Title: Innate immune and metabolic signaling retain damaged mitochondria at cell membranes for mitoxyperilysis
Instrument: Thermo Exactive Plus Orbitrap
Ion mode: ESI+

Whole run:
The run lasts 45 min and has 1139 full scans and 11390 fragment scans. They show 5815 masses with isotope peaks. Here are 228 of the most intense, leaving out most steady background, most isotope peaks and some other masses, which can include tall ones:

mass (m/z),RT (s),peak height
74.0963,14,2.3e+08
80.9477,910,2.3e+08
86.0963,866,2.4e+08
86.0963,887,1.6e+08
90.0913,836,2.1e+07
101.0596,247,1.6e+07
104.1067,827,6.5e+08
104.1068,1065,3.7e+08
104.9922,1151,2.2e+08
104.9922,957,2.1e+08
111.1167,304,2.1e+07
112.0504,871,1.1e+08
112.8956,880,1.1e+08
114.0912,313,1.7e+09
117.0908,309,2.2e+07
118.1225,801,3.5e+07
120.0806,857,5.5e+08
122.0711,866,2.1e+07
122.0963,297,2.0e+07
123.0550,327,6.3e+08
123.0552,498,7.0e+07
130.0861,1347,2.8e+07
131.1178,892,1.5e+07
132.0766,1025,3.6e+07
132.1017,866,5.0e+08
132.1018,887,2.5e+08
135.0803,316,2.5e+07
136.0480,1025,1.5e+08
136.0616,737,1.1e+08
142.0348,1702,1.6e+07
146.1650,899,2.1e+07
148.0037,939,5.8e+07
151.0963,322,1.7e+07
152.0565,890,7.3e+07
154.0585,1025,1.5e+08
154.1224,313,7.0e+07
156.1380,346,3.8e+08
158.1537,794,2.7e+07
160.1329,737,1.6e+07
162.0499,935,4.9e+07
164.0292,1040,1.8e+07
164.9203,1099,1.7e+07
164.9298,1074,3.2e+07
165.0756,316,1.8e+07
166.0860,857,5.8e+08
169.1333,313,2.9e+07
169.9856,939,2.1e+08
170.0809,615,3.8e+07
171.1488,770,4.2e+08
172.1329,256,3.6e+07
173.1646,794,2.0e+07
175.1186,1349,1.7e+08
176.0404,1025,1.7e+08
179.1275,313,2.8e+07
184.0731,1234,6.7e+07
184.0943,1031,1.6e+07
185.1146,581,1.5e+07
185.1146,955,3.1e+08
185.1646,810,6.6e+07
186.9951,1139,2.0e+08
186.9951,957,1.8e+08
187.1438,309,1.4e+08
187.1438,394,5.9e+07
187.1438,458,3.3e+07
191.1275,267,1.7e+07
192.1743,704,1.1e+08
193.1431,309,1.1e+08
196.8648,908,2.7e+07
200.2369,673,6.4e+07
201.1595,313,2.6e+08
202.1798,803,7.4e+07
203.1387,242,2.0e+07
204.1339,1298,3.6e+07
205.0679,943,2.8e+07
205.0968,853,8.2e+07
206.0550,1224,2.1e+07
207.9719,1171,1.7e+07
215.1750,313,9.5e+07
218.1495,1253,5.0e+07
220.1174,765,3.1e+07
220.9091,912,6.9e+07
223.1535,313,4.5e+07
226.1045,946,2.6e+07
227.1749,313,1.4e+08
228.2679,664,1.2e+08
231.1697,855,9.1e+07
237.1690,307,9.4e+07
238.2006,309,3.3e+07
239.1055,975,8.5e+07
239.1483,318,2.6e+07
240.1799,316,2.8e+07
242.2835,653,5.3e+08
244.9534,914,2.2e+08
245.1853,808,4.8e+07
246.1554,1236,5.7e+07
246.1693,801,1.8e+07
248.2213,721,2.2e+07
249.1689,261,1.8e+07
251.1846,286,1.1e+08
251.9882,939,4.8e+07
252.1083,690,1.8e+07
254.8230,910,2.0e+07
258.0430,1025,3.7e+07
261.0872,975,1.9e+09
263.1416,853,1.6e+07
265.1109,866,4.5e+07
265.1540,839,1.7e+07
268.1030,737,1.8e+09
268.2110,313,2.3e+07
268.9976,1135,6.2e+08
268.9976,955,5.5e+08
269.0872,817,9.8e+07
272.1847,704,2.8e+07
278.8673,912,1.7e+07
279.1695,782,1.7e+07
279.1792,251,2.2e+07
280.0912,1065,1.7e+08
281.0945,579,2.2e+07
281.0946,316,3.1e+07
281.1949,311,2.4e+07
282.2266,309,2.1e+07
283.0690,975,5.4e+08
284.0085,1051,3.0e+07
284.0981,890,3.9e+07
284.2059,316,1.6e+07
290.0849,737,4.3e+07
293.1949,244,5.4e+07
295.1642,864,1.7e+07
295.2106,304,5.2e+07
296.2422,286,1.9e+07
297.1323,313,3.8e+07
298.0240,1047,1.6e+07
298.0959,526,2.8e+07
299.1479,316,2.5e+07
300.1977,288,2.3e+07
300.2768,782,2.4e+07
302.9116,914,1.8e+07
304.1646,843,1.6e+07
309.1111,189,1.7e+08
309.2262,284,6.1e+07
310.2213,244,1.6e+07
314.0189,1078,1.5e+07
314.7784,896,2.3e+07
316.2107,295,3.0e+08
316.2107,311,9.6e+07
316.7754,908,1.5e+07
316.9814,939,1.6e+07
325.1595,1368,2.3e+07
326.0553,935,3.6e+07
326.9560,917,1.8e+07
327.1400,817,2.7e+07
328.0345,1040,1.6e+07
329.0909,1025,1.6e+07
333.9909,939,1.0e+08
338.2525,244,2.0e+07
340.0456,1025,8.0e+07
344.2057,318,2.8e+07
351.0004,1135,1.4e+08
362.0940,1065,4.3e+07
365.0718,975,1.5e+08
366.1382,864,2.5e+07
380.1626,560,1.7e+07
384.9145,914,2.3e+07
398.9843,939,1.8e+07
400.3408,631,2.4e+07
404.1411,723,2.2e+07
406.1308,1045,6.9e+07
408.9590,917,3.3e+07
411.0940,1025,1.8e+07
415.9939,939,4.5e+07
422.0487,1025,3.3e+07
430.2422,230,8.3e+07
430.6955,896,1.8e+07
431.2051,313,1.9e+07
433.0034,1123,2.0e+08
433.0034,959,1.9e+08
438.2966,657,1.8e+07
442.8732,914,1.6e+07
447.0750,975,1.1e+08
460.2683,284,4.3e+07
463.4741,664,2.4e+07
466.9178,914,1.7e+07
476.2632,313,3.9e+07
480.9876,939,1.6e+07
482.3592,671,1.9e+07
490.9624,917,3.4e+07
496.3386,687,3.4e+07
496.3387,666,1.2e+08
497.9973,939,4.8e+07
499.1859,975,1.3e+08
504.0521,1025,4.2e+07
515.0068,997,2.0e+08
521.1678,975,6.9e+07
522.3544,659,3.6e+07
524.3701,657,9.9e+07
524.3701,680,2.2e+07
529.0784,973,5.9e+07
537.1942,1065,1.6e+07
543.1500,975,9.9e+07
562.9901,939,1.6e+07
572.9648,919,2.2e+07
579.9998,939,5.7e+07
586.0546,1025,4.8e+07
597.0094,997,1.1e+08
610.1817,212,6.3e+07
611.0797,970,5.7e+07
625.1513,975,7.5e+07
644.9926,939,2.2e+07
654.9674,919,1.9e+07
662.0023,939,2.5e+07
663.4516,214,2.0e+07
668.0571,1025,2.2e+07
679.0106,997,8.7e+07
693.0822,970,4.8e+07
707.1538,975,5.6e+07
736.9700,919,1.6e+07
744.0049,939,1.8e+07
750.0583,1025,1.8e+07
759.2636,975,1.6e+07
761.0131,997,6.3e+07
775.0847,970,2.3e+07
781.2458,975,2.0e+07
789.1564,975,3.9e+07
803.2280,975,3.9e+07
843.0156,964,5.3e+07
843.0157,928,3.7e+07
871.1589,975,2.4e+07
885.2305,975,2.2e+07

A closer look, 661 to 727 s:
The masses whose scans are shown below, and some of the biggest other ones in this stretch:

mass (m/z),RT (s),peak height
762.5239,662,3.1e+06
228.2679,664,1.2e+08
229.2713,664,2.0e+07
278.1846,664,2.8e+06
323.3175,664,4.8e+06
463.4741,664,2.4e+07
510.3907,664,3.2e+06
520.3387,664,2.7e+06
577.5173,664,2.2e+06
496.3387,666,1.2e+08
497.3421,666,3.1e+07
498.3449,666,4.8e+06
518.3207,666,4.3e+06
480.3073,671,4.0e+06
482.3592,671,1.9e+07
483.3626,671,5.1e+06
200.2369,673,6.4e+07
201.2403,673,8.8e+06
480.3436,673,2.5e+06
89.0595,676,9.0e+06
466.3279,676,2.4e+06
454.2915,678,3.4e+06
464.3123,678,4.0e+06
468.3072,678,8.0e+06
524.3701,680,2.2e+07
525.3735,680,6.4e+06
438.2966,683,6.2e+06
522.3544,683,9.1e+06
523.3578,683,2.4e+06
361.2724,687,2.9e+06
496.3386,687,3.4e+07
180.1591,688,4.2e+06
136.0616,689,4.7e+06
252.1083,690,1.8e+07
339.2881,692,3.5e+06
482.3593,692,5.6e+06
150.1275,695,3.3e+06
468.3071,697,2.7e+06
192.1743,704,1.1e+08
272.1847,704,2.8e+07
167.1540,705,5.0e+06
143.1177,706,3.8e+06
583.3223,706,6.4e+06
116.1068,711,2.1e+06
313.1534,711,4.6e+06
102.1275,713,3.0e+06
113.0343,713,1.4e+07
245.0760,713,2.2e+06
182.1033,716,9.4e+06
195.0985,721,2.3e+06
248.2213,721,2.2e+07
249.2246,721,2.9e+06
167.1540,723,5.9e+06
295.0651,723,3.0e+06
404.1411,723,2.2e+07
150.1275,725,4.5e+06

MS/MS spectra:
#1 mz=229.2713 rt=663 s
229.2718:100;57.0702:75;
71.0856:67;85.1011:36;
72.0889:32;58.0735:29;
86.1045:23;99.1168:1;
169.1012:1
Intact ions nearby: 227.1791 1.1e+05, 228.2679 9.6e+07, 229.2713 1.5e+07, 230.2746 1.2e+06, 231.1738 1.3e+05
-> The ion is C15H34N+. The selected precursor is its M+1 isotope peak.

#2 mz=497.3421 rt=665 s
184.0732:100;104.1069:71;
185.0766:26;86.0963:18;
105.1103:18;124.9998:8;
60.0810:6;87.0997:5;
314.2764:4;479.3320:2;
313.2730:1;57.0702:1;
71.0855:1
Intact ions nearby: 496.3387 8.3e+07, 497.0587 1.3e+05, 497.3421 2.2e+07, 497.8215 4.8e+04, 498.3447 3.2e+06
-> The ion is C24H51NO7P+. Class: Glycerophospholipids. The selected precursor is its M+1 isotope peak.

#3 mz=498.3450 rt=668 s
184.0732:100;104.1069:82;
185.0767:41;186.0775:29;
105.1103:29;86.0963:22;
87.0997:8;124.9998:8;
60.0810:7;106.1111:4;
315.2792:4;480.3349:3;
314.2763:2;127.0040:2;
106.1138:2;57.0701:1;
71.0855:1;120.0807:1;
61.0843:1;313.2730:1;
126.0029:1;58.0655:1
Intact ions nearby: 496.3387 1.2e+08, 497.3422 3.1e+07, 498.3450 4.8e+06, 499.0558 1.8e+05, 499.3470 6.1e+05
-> Ion formula probably C24H51NO7P+. The selected precursor is its M+2 isotope peak.

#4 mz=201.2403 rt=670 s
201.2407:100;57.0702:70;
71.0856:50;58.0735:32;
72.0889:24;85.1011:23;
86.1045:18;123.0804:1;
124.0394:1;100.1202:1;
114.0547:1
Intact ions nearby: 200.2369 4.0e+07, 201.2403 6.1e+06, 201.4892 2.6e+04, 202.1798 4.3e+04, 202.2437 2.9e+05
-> The ion is C13H30N+. The selected precursor is its M+1 isotope peak.

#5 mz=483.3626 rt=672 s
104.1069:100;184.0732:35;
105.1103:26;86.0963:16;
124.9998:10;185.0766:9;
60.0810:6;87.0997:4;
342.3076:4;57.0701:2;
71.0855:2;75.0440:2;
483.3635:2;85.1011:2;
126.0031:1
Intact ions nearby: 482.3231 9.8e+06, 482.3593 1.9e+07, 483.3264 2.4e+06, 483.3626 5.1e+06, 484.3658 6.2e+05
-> Tentatively the lipid LPC O-16:0 (C24H52NO6P, [M+H]+). The selected precursor is its M+1 isotope peak.

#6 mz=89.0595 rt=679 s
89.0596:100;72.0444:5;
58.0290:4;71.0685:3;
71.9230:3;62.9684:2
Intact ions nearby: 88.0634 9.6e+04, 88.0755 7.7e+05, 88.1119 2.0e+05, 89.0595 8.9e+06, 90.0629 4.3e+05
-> Ion formula probably C4H9O2+. May be an in-source fragment.

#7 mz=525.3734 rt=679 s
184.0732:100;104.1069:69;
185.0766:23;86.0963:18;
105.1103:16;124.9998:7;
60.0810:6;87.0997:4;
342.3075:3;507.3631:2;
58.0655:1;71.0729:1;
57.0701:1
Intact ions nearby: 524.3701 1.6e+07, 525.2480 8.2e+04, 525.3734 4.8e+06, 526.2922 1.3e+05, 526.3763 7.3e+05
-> The ion is C26H55NO7P+. The selected precursor is its M+1 isotope peak.

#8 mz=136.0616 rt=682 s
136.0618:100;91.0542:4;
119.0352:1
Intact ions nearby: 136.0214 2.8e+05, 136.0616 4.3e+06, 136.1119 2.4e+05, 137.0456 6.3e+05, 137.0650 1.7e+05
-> The ion is C5H6N5+. This scan alone may not settle the call.

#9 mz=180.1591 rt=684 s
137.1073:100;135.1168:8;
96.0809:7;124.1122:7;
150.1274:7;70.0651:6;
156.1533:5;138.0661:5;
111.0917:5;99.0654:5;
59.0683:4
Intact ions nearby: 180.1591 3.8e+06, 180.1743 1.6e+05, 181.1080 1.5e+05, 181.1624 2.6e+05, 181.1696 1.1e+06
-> No annotation.

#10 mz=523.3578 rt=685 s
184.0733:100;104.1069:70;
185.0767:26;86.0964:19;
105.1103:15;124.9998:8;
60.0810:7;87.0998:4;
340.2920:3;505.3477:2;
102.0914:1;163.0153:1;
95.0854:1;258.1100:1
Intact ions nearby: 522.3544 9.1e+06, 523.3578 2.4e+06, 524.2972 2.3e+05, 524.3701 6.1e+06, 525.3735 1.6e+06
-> The ion is C26H53NO7P+. The selected precursor is its M+1 isotope peak.

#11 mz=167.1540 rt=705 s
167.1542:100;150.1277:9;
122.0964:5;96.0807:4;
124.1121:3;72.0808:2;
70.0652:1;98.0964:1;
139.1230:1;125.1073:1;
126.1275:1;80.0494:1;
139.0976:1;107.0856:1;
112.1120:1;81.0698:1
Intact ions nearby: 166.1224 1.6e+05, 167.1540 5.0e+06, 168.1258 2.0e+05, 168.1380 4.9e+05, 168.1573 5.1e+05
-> The ion is C10H19N2+.
Peak formulas, by exact mass:
- 70.0652 C4H8N+
- 72.0808 C4H10N+
- 80.0494 C5H6N+
- 81.0698 C6H9+
- 96.0807 C6H10N+
- 98.0964 C6H12N+
- 107.0856 C8H11+
- 112.1120 C7H14N+
- 122.0964 C8H12N+
- 124.1121 C8H14N+
- 125.1073 C7H13N2+
- 126.1275 C8H16N+
- 139.1230 C8H15N2+
- 150.1277 C10H16N+
- 167.1542 precursor

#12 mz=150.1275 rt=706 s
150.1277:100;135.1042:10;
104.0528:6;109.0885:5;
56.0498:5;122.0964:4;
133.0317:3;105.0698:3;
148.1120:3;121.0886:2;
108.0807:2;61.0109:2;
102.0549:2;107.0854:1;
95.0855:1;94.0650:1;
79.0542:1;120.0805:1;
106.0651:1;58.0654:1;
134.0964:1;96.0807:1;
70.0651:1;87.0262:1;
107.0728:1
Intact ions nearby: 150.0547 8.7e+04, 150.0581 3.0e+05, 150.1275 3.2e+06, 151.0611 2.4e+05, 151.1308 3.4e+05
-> The ion is C10H16N+.
Peak formulas, by exact mass:
- 56.0498 C3H6N+
- 58.0654 C3H8N+
- 70.0651 C4H8N+
- 79.0542 C6H7+
- 94.0650 C6H8N+
- 95.0855 C7H11+
- 96.0807 C6H10N+
- 105.0698 C8H9+
- 106.0651 C7H8N+
- 107.0854 C8H11+
- 108.0807 C7H10N+
- 120.0805 C8H10N+
- 121.0886 C8H11N+•
- 122.0964 C8H12N+
- 134.0964 C9H12N+
- 135.1042 C9H13N+•
- 150.1277 precursor

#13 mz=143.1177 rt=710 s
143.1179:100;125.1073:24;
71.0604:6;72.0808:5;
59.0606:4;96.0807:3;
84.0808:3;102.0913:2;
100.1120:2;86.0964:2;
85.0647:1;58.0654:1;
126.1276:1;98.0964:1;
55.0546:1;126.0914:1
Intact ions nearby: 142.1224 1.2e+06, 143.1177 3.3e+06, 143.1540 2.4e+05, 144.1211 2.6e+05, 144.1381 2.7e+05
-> The ion is C7H15N2O+.
Peak formulas, by exact mass:
- 59.0606 C2H7N2+
- 71.0604 C3H7N2+
- 72.0808 C4H10N+
- 84.0808 C5H10N+
- 85.0647 C5H9O+
- 86.0964 C5H12N+
- 96.0807 C6H10N+
- 100.1120 C6H14N+
- 102.0913 C5H12NO+
- 125.1073 C7H13N2+
- 143.1179 precursor

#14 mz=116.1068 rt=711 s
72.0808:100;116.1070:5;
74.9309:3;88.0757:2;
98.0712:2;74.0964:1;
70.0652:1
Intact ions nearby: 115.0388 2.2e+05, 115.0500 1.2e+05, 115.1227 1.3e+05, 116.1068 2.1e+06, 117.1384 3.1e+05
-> The ion is C6H14NO+.
Peak formulas, by exact mass:
- 72.0808 C4H10N+
- 116.1070 precursor

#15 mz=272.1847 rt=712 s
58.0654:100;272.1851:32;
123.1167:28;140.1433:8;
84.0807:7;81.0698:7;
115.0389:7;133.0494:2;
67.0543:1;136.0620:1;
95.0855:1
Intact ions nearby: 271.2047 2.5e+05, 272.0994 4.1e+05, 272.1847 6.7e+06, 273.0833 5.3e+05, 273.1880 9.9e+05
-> The ion is C14H26NO4+. Class: Fatty Acyls.
Peak formulas, by exact mass:
- 58.0654 C3H8N+
- 81.0698 C6H9+
- 84.0807 C5H10N+
- 115.0389 C5H7O3+
- 123.1167 C9H15+
- 140.1433 C9H18N+
- 272.1851 precursor

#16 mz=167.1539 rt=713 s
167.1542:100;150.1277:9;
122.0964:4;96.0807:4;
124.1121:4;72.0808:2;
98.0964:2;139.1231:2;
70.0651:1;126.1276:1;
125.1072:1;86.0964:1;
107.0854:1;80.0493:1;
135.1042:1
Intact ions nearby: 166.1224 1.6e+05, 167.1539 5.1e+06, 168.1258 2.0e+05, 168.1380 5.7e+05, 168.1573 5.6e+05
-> The ion is C10H19N2+.
Peak formulas, by exact mass:
- 70.0651 C4H8N+
- 72.0808 C4H10N+
- 80.0493 C5H6N+
- 86.0964 C5H12N+
- 96.0807 C6H10N+
- 98.0964 C6H12N+
- 107.0854 C8H11+
- 122.0964 C8H12N+
- 124.1121 C8H14N+
- 125.1072 C7H13N2+
- 126.1276 C8H16N+
- 139.1231 C8H15N2+
- 150.1277 C10H16N+
- 167.1542 precursor

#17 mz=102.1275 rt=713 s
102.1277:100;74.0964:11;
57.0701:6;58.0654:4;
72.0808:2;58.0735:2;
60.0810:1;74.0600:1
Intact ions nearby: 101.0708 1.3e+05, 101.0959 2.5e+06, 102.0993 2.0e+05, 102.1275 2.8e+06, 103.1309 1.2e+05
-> C6H16N+; most likely C6H15N as [M+H]+. No structure assigned. Class: Organonitrogen compounds.
Peak formulas, by exact mass:
- 57.0701 C4H9+
- 58.0654 C3H8N+
- 60.0810 C3H10N+
- 72.0808 C4H10N+
- 74.0964 C4H12N+
- 102.1277 precursor
Structure candidates for C6H15N [M+H]+, most likely first:
- Triethylamine, CCN(CC)CC (44%)
- something else (56%)

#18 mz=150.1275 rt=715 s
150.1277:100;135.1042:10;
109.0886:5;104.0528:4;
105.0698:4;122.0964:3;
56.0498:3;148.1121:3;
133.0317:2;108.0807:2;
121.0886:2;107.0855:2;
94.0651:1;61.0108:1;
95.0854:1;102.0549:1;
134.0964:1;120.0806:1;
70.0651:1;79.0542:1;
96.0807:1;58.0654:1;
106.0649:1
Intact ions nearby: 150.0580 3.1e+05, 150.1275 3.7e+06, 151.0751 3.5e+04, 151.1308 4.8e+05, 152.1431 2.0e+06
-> The ion is C10H16N+.
Peak formulas, by exact mass:
- 56.0498 C3H6N+
- 58.0654 C3H8N+
- 70.0651 C4H8N+
- 79.0542 C6H7+
- 94.0651 C6H8N+
- 95.0854 C7H11+
- 96.0807 C6H10N+
- 105.0698 C8H9+
- 106.0649 C7H8N+
- 107.0855 C8H11+
- 108.0807 C7H10N+
- 120.0806 C8H10N+
- 121.0886 C8H11N+•
- 122.0964 C8H12N+
- 134.0964 C9H12N+
- 135.1042 C9H13N+•
- 150.1277 precursor

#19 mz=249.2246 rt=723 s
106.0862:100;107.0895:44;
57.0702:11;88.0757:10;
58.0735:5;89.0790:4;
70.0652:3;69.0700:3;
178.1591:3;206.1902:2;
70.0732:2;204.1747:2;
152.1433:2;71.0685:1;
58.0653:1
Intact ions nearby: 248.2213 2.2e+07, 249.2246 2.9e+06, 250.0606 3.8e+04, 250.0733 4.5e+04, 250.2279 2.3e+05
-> C13H30NO3+; most likely C13H29NO3 as [M+H]+. No structure assigned. The selected precursor is its M+1 isotope peak.

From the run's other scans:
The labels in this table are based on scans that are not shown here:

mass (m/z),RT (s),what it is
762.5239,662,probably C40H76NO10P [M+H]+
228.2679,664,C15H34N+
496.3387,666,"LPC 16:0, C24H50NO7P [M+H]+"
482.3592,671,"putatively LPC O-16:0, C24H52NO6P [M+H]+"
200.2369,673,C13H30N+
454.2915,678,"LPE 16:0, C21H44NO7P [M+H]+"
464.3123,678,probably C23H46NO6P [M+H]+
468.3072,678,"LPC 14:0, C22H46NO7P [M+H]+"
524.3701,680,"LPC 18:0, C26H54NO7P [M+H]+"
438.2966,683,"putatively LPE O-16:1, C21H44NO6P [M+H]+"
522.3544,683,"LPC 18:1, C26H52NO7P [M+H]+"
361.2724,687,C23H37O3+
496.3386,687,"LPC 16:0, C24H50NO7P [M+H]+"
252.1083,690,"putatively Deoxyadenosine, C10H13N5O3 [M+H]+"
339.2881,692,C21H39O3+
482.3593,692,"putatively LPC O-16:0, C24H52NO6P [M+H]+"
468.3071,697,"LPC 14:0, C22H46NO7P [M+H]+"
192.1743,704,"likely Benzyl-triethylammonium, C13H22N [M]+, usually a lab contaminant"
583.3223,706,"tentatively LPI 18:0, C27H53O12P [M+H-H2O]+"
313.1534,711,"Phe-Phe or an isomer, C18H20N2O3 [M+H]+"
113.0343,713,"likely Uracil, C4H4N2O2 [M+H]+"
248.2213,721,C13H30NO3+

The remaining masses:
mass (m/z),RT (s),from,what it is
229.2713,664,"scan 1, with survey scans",probably an isotope peak of 228.2679
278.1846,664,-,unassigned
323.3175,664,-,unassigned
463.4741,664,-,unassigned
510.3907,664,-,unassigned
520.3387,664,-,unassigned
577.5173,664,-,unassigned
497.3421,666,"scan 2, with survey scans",probably an isotope peak of 496.3387
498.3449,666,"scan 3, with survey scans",probably an isotope peak of 496.3387
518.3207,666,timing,probably [M+Na]+ of the molecule that gives 496.3387 (LPC 16:0)
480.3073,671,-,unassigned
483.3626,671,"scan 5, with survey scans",probably an isotope peak of 482.3592
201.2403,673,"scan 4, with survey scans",probably an isotope peak of 200.2369
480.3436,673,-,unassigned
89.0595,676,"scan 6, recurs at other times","tentatively C4H9O2+ (perhaps background, or a peak's tail)"
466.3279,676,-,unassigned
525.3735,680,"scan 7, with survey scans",probably an isotope peak of 524.3701
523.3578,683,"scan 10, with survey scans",probably an isotope peak of 522.3544
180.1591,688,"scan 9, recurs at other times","unassigned (perhaps background, or a peak's tail)"
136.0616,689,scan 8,probably C5H6N5+
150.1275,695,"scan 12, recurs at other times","C10H16N+ (perhaps background, or a peak's tail)"
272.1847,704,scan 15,C14H26NO4+
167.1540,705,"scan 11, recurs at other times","C10H19N2+ (perhaps background, or a peak's tail)"
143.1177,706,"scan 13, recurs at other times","C7H15N2O+ (perhaps background, or a peak's tail)"
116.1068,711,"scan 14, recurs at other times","C6H14NO+ (perhaps background, or a peak's tail)"
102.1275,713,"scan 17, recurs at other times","probably C6H15N [M+H]+ (perhaps background, or a peak's tail)"
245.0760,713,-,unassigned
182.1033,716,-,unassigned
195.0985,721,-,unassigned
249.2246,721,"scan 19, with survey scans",probably an isotope peak of 248.2213
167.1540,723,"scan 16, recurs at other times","C10H19N2+ (perhaps background, or a peak's tail)"
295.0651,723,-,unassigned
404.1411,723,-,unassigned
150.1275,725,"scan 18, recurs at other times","C10H16N+ (perhaps background, or a peak's tail)"

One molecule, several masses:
- At 666 s, 2 masses probably come from one molecule, LPC 16:0 (C24H50NO7P): 496.3387 [M+H]+ and 518.3207 [M+Na]+.